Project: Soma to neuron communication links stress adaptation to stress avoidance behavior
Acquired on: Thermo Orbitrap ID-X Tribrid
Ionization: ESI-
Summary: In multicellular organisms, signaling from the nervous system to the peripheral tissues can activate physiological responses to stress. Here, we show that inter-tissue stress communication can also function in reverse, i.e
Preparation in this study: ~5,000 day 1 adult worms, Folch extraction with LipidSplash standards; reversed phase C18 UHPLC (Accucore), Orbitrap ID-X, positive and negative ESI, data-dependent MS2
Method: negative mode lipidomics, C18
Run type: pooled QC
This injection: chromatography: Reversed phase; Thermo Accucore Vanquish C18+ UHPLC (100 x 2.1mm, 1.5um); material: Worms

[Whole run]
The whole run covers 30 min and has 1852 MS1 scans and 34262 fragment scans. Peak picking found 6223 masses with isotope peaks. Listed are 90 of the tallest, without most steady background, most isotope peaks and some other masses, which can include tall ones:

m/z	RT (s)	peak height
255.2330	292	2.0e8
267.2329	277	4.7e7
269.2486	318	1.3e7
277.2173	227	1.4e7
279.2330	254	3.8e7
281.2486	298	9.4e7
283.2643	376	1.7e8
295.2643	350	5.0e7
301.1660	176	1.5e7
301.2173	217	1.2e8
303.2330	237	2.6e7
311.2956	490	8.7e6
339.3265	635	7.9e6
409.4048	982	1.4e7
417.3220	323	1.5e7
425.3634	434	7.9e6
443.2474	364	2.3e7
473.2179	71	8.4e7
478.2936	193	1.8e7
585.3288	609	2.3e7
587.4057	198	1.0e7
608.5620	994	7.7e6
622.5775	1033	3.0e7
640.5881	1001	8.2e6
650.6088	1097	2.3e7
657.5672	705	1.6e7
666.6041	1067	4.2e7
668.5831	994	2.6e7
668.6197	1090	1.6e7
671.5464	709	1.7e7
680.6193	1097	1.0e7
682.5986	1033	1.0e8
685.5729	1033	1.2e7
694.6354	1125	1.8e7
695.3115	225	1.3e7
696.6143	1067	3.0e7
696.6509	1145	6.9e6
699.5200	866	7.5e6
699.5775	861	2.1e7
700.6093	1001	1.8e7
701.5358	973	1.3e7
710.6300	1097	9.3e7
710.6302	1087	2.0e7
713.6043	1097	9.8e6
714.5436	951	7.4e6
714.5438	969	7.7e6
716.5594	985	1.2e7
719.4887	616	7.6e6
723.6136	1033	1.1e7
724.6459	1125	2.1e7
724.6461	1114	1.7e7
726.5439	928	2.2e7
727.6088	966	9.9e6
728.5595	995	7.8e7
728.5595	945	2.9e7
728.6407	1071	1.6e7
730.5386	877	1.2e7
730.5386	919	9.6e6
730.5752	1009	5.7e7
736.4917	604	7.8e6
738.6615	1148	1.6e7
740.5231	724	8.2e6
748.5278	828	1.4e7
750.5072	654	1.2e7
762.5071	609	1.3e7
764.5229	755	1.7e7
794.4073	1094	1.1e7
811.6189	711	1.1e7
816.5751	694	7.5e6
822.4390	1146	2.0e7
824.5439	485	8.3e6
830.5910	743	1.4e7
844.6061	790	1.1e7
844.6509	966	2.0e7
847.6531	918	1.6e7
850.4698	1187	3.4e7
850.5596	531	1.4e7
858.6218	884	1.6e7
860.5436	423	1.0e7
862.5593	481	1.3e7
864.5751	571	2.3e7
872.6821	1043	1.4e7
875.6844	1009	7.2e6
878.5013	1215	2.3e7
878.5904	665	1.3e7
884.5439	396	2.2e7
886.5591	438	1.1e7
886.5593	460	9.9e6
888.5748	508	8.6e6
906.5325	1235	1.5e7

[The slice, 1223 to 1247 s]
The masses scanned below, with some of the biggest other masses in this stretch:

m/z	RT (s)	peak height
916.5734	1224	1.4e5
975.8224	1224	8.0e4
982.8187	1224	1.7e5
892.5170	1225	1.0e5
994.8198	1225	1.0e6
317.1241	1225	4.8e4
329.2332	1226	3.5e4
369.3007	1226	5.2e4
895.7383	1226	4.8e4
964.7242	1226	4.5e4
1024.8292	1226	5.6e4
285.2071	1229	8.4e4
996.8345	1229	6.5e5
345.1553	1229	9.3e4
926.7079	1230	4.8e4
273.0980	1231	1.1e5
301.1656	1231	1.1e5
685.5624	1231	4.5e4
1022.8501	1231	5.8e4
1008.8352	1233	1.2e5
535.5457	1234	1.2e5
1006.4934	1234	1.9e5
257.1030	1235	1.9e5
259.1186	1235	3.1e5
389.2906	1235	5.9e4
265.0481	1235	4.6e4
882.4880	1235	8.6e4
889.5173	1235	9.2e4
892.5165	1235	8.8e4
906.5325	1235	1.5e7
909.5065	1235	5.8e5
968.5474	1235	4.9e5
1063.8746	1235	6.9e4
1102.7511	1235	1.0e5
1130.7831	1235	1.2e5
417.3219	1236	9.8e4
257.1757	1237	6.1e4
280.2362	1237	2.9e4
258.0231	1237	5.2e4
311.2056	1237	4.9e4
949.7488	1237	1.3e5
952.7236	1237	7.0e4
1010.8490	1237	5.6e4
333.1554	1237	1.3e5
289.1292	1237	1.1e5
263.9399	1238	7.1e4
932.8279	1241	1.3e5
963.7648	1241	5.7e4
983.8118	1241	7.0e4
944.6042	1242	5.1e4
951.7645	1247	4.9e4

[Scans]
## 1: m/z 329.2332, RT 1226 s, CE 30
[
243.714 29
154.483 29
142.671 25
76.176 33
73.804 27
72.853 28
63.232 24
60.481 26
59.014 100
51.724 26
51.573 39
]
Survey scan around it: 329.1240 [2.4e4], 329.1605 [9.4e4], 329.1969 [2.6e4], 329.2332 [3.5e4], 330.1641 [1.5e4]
Tentative composition C18H33O5-. A better scan would help confirm this. Much of the strong signal is not assigned to this ion. The spectrum may be mixed.

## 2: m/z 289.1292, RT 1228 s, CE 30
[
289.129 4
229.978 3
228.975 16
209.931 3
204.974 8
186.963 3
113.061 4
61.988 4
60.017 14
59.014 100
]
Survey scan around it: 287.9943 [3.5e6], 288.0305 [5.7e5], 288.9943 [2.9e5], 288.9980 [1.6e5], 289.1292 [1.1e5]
Ion formula C13H21O7-; adduct and structure open. This ion alone may not settle the call.
Peak assignments:
  59.014 C2H3O2-
  113.061 C6H9O2-
  289.129 precursor

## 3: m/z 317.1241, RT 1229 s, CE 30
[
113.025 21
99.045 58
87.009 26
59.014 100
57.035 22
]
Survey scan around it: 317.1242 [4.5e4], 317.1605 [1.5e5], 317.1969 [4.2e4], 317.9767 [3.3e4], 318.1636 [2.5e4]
Ion formula C14H21O8-; adduct and structure open.
Peak assignments:
  57.035 C3H5O-
  59.014 C2H3O2-
  87.009 C3H3O3-
  99.045 C5H7O2-
  113.025 C5H5O3-

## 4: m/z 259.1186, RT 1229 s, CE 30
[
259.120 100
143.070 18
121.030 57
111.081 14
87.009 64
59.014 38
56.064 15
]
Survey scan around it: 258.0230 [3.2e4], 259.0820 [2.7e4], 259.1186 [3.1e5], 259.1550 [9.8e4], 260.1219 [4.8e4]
Ion formula C12H19O6-; adduct and structure open.
Peak assignments:
  59.014 C2H3O2-
  87.009 C3H3O3-
  111.081 C7H11O-
  121.030 C7H5O2-
  143.070 C7H11O3-
  259.120 precursor

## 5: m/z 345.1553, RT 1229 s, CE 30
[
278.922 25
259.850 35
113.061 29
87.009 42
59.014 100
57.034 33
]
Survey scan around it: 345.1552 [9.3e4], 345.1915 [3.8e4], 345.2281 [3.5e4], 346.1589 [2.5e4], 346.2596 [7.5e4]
Ion formula C16H25O8-; adduct and structure open.
Peak assignments:
  57.034 C3H5O-
  59.014 C2H3O2-
  87.009 C3H3O3-
  113.061 C6H9O2-

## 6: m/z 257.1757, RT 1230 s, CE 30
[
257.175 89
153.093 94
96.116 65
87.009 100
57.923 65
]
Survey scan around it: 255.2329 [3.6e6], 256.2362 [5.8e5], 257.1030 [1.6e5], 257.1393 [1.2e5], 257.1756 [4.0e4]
Ion formula C14H25O4-; adduct and structure open.
Peak assignments:
  87.009 C3H3O3-
  153.093 C9H13O2-
  257.175 precursor

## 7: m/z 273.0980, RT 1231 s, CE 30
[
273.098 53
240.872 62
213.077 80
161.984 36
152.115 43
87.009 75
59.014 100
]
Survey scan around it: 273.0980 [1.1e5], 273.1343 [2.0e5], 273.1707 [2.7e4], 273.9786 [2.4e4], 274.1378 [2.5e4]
Ion formula C12H17O7-; adduct and structure open.
Peak assignments:
  59.014 C2H3O2-
  87.009 C3H3O3-
  213.077 C10H13O5-
  273.098 precursor

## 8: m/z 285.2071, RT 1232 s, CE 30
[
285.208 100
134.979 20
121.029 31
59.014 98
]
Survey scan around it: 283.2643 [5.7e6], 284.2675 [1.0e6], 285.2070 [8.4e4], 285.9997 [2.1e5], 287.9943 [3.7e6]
Ion formula C16H29O4-; adduct and structure open.
Peak assignments:
  59.014 C2H3O2-
  121.029 C7H5O2-
  285.208 precursor

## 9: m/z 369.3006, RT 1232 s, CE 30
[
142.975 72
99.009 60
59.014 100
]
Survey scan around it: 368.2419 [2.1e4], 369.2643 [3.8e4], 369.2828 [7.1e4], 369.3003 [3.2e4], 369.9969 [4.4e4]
Ion formula C22H41O4-; adduct and structure open.
Peak assignments:
  59.014 C2H3O2-
  99.009 C4H3O3-

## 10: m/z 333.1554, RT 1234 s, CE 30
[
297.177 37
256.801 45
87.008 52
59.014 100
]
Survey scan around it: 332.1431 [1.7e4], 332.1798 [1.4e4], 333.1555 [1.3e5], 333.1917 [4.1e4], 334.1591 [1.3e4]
Ion formula C15H25O8-; adduct and structure open.
Peak assignments:
  59.014 C2H3O2-
  87.008 C3H3O3-

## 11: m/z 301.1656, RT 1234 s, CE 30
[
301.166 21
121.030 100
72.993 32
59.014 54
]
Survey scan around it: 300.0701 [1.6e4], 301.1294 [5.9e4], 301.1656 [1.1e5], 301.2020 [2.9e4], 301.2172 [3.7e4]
Ion formula C15H25O6-; adduct and structure open.
Peak assignments:
  59.014 C2H3O2-
  72.993 C2HO3-
  121.030 C7H5O2-
  301.166 precursor

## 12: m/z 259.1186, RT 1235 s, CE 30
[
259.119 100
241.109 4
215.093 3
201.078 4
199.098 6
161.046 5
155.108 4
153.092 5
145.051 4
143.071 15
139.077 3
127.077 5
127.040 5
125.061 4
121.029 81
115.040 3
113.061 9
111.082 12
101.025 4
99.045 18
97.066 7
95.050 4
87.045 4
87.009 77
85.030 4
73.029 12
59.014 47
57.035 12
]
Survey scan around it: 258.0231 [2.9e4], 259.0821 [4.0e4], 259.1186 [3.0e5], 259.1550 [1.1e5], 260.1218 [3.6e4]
Ion formula C12H19O6-; adduct and structure open.
Peak assignments:
  57.035 C3H5O-
  59.014 C2H3O2-
  73.029 C3H5O2-
  85.030 C4H5O2-
  87.009 C3H3O3-
  87.045 C4H7O2-
  95.050 C6H7O-
  97.066 C6H9O-
  99.045 C5H7O2-
  101.025 C4H5O3-
  111.082 C7H11O-
  113.061 C6H9O2-
  115.040 C5H7O3-
  121.029 C7H5O2-
  125.061 C7H9O2-
  127.040 C6H7O3-
  127.077 C7H11O2-
  139.077 C8H11O2-
  143.071 C7H11O3-
  145.051 C6H9O4-
  153.092 C9H13O2-
  155.108 C9H15O2-
  161.046 C6H9O5-
  199.098 C10H15O4-
  215.093 C10H15O5-
  241.109 C12H17O5-
  259.119 precursor

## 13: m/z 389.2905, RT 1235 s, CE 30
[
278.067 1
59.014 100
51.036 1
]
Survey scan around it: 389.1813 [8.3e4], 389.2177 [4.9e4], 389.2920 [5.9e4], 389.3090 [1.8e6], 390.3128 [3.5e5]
Ion formula C21H41O6-; adduct and structure open.
Peak assignments:
  59.014 C2H3O2-

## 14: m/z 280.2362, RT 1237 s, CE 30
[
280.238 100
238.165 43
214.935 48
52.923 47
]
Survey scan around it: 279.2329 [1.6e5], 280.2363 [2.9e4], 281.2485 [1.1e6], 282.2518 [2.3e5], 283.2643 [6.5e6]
Tentative composition C18H31O2-. What was isolated is the M+1 isotope of that ion.

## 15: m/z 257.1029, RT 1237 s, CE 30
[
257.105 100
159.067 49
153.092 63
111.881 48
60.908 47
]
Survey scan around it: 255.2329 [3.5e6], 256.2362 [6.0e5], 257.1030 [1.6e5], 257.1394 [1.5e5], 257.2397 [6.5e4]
Ion formula C12H17O6-; adduct and structure open.
Peak assignments:
  153.092 C9H13O2-
  159.067 C7H11O4-
  257.105 precursor

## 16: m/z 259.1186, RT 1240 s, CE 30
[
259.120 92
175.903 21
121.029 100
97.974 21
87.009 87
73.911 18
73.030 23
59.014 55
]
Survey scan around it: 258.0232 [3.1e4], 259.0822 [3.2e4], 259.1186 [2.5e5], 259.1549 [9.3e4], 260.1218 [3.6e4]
Ion formula C12H19O6-; adduct and structure open.
Peak assignments:
  59.014 C2H3O2-
  73.030 C3H5O2-
  87.009 C3H3O3-
  121.029 C7H5O2-
  259.120 precursor

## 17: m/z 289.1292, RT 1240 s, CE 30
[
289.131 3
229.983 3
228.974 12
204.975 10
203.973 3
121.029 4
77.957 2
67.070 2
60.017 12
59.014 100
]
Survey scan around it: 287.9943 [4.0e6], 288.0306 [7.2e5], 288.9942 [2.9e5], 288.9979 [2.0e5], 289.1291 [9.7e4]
Ion formula C13H21O7-; adduct and structure open. This ion alone may not settle the call.
Peak assignments:
  59.014 C2H3O2-
  289.131 precursor

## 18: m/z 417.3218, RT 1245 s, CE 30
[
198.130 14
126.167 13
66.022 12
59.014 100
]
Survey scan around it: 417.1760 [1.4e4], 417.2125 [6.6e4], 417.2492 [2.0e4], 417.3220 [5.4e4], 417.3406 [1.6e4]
Ion formula C23H45O6-; adduct and structure open.
Peak assignments:
  59.014 C2H3O2-

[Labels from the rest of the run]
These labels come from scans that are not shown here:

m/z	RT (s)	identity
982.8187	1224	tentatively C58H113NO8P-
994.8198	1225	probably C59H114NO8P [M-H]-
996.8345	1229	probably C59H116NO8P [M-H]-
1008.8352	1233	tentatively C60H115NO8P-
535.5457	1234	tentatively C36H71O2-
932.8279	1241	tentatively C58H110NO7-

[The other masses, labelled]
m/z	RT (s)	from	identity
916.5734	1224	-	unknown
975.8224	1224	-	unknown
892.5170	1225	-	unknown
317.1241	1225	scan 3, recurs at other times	C14H21O8- (perhaps background, or a peak's tail)
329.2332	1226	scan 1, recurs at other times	tentatively C18H33O5- (the spectrum may be mixed) (perhaps background, or a peak's tail)
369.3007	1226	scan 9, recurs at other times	C22H41O4- (perhaps background, or a peak's tail)
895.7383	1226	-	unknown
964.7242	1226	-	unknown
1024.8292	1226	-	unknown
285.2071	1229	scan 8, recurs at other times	C16H29O4- (perhaps background, or a peak's tail)
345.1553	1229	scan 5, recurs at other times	C16H25O8- (perhaps background, or a peak's tail)
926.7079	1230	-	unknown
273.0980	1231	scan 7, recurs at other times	C12H17O7- (perhaps background, or a peak's tail)
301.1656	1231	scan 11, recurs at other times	C15H25O6- (perhaps background, or a peak's tail)
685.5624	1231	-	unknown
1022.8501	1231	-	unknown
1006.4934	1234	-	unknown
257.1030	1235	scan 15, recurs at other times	C12H17O6- (perhaps background, or a peak's tail)
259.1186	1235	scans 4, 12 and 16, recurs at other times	C12H19O6- (perhaps background, or a peak's tail)
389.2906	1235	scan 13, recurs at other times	C21H41O6- (perhaps background, or a peak's tail)
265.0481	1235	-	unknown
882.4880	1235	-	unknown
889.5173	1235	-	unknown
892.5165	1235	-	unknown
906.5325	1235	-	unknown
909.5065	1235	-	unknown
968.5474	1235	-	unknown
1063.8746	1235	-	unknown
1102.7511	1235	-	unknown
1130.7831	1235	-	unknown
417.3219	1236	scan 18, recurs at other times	C23H45O6- (perhaps background, or a peak's tail)
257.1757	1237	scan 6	C14H25O4-
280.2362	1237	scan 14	perhaps an isotope peak of C18H31O2-
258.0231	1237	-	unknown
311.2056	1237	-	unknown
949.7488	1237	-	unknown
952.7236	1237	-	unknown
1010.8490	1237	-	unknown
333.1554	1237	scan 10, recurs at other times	C15H25O8- (perhaps background, or a peak's tail)
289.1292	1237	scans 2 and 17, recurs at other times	probably C13H21O7- (perhaps background, or a peak's tail)
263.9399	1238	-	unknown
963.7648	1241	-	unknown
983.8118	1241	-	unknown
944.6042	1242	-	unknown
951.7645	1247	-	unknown